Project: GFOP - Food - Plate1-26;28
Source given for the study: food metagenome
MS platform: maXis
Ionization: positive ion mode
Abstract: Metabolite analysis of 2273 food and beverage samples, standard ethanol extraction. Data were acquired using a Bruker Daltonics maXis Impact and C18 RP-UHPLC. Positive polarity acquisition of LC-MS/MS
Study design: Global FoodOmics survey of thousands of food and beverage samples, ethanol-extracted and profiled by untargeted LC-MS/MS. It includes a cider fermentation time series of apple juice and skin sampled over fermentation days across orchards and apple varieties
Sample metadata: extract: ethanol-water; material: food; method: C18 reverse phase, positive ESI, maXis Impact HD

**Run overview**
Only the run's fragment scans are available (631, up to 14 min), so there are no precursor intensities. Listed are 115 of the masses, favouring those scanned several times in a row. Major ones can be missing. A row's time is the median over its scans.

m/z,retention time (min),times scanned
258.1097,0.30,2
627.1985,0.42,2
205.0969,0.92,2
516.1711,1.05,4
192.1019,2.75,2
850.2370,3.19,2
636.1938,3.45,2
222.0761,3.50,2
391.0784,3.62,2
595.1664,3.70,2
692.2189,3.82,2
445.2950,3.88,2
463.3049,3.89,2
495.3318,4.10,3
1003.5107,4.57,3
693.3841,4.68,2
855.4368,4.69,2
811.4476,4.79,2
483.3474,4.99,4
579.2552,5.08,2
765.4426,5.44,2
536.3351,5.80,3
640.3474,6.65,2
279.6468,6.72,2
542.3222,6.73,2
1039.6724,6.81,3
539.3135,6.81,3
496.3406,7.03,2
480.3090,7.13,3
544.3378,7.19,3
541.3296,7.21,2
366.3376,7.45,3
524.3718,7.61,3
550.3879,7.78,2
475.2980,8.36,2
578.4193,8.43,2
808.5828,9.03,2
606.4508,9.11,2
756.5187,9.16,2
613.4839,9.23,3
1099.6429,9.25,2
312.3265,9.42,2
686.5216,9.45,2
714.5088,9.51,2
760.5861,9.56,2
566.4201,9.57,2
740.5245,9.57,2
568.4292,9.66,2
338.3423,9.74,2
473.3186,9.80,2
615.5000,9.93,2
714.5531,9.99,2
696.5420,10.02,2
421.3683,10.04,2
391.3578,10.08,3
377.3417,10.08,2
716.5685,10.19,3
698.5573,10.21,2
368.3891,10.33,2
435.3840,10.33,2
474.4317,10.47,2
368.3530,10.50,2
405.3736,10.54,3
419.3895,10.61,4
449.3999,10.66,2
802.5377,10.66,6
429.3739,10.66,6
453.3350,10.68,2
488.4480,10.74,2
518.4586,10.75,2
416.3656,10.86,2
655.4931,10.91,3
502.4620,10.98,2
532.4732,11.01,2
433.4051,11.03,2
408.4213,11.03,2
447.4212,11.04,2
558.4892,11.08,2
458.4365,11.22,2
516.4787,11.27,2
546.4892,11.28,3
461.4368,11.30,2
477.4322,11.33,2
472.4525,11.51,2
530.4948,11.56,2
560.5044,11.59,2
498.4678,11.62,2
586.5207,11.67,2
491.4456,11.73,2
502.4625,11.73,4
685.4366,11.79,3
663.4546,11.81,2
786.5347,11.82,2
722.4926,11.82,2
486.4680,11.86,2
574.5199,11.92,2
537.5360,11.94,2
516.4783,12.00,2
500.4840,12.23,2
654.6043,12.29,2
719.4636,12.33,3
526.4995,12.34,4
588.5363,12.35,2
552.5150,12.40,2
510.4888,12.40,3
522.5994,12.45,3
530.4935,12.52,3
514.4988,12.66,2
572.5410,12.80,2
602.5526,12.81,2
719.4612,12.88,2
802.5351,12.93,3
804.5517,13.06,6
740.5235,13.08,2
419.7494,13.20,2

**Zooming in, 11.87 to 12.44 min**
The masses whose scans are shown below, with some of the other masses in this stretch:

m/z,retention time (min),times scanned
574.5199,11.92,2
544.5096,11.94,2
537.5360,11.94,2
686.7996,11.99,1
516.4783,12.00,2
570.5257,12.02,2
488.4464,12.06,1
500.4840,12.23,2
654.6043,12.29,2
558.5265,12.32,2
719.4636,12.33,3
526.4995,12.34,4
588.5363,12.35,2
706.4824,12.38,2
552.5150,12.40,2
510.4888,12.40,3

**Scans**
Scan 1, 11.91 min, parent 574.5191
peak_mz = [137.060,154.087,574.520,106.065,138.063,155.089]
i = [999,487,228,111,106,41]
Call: Level 2: C37H67NO3 | [M+H]+ | CCCCCCCCCCCCCCCCCCCCCCCCCCCCC(=O)NCCc1ccc(O)c(O)c1 The spectrum does not place double bonds or branches.
Annotated peaks:
  574.520 C37H68NO3+ precursor
  154.087 C8H12NO2+
  137.060 C8H9O2+
  106.065 C7H8N+

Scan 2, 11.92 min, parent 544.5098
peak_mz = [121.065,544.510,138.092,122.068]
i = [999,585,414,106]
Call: [M+H]+ of C36H65NO2; a weak lead is N-[2-(4-hydroxyphenyl)ethyl]octacosanamide, CCCCCCCCCCCCCCCCCCCCCCCCCCCC(=O)NCCc1ccc(O)cc1 or something close to it. Estimated probability 0.56. Likely class: Phenols.
Annotated peaks:
  544.510 C36H66NO2+ precursor
  138.092 C8H12NO+
  121.065 C8H9O+

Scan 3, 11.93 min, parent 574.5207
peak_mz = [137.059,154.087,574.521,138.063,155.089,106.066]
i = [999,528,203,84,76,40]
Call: [M+H]+ of C37H67NO3; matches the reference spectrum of CCCCCCCCCCCCCCCCCCCCCCCCCCCCC(=O)NCCc1ccc(O)c(O)c1. Chain, branch and double-bond positions are not determined.
Annotated peaks:
  574.521 C37H68NO3+ precursor
  154.087 C8H12NO2+
  137.059 C8H9O2+
  106.066 C7H8N+

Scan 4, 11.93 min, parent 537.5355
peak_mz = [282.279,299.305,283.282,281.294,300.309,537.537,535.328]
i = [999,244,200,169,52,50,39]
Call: [M+H]+ of C34H68N2O2; a weak lead is N-[2-(hexadecanoylamino)ethyl]hexadecanamide, CCCCCCCCCCCCCCCC(=O)NCCNC(=O)CCCCCCCCCCCCCCC or something close to it. Estimated probability 0.68. Likely class: Fatty Acyls.
Annotated peaks:
  537.537 C34H69N2O2+ precursor
  299.305 C18H39N2O+
  282.279 C18H36NO+
  281.294 C18H37N2+

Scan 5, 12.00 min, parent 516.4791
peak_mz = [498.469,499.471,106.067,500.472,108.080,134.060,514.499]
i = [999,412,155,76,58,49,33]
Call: C34H62NO2+; most likely C34H61NO2 as [M+H]+. No structure assigned. Estimated probability 0.84.
Annotated peaks:
  498.469 C34H60NO+ (loss of H2O)
  134.060 C8H8NO+
  108.080 C7H10N+

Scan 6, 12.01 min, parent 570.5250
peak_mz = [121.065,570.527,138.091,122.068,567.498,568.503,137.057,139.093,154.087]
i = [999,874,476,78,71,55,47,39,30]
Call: C38H68NO2+; most likely C38H67NO2 as [M+H]+. No structure assigned. Estimated probability 0.99. Likely class: Phenols.
Annotated peaks:
  570.527 C38H68NO2+ precursor
  138.091 C8H12NO+
  121.065 C8H9O+

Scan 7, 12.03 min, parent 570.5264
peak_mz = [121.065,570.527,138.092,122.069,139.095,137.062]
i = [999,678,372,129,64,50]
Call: Composition C38H68NO2+; not identified further. Estimated probability 1.00. Likely class: Phenols.
Annotated peaks:
  570.527 C38H68NO2+ precursor
  138.092 C8H12NO+
  121.065 C8H9O+

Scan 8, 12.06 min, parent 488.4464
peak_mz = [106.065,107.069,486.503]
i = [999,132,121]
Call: Composition C32H58NO2+; not identified further. Estimated probability 0.92.
Annotated peaks:
  106.065 C7H8N+

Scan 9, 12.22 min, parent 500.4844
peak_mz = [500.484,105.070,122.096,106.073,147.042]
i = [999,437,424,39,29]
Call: Composition C34H62NO+; not identified further. Estimated probability 1.00.
Annotated peaks:
  500.484 C34H62NO+ precursor
  122.096 C8H12N+
  105.070 C8H9+

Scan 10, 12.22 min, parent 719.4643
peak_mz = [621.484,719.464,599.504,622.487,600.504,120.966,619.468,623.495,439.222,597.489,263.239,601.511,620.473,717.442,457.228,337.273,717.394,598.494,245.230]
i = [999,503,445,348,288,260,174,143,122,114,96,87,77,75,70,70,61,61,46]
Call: Probably PA 36:4, C39H69O8P, as [M+Na]+. Another ion of the same compound would help confirm this. Estimated probability 0.90.
Annotated peaks:
  719.464 C39H69NaO8P+ precursor
  621.484 C39H66NaO4+ (loss of H3PO4)
  599.504 C37H68NaO4+ (loss of C2HO4P)
  439.222 C21H37NaO6P+

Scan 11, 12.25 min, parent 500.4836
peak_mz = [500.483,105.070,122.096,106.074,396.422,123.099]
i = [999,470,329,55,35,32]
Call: Candidate ion formulas, none certain: C34H62NO+, score 0.81. Top candidate: [M+H]+ of C34H61NO. Assuming C34H62NO+: peaks explained: 122.096 C8H12N+, 105.070 C8H9+. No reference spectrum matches.

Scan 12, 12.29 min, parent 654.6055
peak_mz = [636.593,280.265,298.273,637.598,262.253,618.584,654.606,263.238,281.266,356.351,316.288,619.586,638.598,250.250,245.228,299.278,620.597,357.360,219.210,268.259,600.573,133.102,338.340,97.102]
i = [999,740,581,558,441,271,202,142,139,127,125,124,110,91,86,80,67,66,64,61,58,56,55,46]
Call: C40H80NO5+; most likely C40H79NO5 as [M+H]+. No structure assigned. Estimated probability 0.99. Likely class: Sphingolipids.
Annotated peaks:
  654.606 C40H80NO5+ precursor
  636.593 C40H78NO4+ (loss of H2O)
  618.584 C40H76NO3+ (loss of 2 H2O)
  600.573 C40H74NO2+ (loss of 3 H2O)
  356.351 C22H46NO2+
  298.273 C18H36NO2+
  280.265 C18H34NO+
  263.238 C18H31O+
  262.253 C18H32N+
  133.102 C10H13+

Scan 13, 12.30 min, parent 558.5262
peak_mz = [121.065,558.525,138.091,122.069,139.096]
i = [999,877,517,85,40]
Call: Composition C37H68NO2+; not identified further. Estimated probability 1.00. Likely class: Phenols.
Annotated peaks:
  558.525 C37H68NO2+ precursor
  138.091 C8H12NO+
  121.065 C8H9O+

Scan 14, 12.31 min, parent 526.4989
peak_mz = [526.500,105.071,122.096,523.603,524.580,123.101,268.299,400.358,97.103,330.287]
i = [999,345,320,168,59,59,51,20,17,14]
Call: C36H64NO+; most likely C36H63NO as [M+H]+. No structure assigned. Estimated probability 0.85.
Annotated peaks:
  526.500 C36H64NO+ precursor
  400.358 C27H46NO+ (loss of C9H18)
  268.299 C18H38N+
  122.096 C8H12N+
  105.071 C8H9+

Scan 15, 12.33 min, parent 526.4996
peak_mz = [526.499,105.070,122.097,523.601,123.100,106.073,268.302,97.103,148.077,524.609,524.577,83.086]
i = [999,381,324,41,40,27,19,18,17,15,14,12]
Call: C36H64NO+; most likely C36H63NO as [M+H]+. No structure assigned. Estimated probability 0.84.
Annotated peaks:
  526.499 C36H64NO+ precursor
  122.097 C8H12N+
  105.070 C8H9+

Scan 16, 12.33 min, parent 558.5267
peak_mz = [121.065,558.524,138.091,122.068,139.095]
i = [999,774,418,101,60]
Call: Composition C37H68NO2+; not identified further. Estimated probability 1.00. Likely class: Phenols.
Annotated peaks:
  558.524 C37H68NO2+ precursor
  138.091 C8H12NO+
  121.065 C8H9O+

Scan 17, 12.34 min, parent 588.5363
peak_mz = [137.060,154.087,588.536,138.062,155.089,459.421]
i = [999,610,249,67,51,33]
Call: [M+H]+ of C38H69NO3; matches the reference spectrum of CCCCCCCCCCCCCCCCCCCCCCCCCCCCCC(=O)NCCc1ccc(O)c(O)c1. Branching and double-bond position are not determined by this spectrum.
Annotated peaks:
  588.536 C38H70NO3+ precursor
  154.087 C8H12NO2+
  137.060 C8H9O2+

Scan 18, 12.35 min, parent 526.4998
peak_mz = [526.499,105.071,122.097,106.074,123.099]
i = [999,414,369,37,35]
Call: Composition C36H64NO+; not identified further. Estimated probability 0.96.
Annotated peaks:
  526.499 C36H64NO+ precursor
  122.097 C8H12N+
  105.071 C8H9+

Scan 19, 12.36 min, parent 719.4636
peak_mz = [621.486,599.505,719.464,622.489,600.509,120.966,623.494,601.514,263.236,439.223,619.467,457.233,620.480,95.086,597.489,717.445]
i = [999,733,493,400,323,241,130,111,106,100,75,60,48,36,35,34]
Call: Composition C39H69NaO8P+; not identified further. Another ion of the same compound would help confirm this.

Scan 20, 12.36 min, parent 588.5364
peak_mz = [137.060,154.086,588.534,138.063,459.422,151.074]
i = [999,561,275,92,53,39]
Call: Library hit: CCCCCCCCCCCCCCCCCCCCCCCCCCCCCC(=O)NCCc1ccc(O)c(O)c1; C38H69NO3; [M+H]+. Chain, branch and double-bond positions are not determined.
Annotated peaks:
  588.534 C38H70NO3+ precursor
  154.086 C8H12NO2+
  137.060 C8H9O2+

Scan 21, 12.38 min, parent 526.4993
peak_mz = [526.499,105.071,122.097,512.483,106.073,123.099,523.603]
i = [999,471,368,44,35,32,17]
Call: C36H64NO+; most likely C36H63NO as [M+H]+. No structure assigned. Estimated probability 0.84.
Annotated peaks:
  526.499 C36H64NO+ precursor
  512.483 C35H62NO+ (loss of CH2)
  122.097 C8H12N+
  105.071 C8H9+

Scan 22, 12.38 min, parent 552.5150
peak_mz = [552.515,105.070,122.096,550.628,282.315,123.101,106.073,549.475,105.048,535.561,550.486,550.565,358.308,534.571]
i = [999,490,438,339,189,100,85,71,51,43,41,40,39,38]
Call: Ion formula probably C38H66NO+. This scan alone may not settle the call. Estimated probability 0.74.
Annotated peaks:
  552.515 C38H66NO+ precursor
  282.315 C19H40N+
  122.096 C8H12N+
  105.070 C8H9+

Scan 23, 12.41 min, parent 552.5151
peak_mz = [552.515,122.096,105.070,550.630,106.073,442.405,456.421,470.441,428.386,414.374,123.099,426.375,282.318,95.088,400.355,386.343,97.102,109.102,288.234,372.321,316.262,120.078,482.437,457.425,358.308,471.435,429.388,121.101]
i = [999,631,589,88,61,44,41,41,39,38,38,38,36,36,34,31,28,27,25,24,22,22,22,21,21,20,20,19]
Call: Ion formula probably C38H66NO+. Estimated probability 0.76.
Annotated peaks:
  552.515 C38H66NO+ precursor
  456.421 C31H54NO+ (loss of C7H12)
  442.405 C30H52NO+ (loss of C8H14)
  426.375 C29H48NO+ (loss of C9H18)
  414.374 C28H48NO+ (loss of C10H18)
  386.343 C26H44NO+ (loss of C12H22)
  122.096 C8H12N+
  109.102 C8H13+
  105.070 C8H9+

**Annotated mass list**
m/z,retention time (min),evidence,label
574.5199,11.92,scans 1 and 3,"putatively CCCCCCCCCCCCCCCCCCCCCCCCCCCCC(=O)NCCc1ccc(O)c(O)c1 or an isomer, C37H67NO3 [M+H]+"
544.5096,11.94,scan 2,"tentatively N-[2-(4-hydroxyphenyl)ethyl]octacosanamide or an isomer, C36H65NO2 [M+H]+"
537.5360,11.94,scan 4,"tentatively N-[2-(hexadecanoylamino)ethyl]hexadecanamide or an isomer, C34H68N2O2 [M+H]+, usually a lab contaminant"
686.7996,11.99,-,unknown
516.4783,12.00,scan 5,probably C34H61NO2 [M+H]+
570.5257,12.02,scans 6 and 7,probably C38H67NO2 [M+H]+
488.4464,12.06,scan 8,C32H58NO2+
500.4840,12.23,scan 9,C34H62NO+
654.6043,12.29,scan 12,probably C40H79NO5 [M+H]+
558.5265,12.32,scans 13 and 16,C37H68NO2+
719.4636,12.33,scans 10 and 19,"likely PA 36:4, C39H69O8P [M+Na]+"
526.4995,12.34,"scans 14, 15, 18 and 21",probably C36H63NO [M+H]+
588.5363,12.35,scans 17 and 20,"putatively CCCCCCCCCCCCCCCCCCCCCCCCCCCCCC(=O)NCCc1ccc(O)c(O)c1 or an isomer, C38H69NO3 [M+H]+"
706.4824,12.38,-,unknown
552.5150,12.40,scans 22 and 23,tentatively C38H66NO+
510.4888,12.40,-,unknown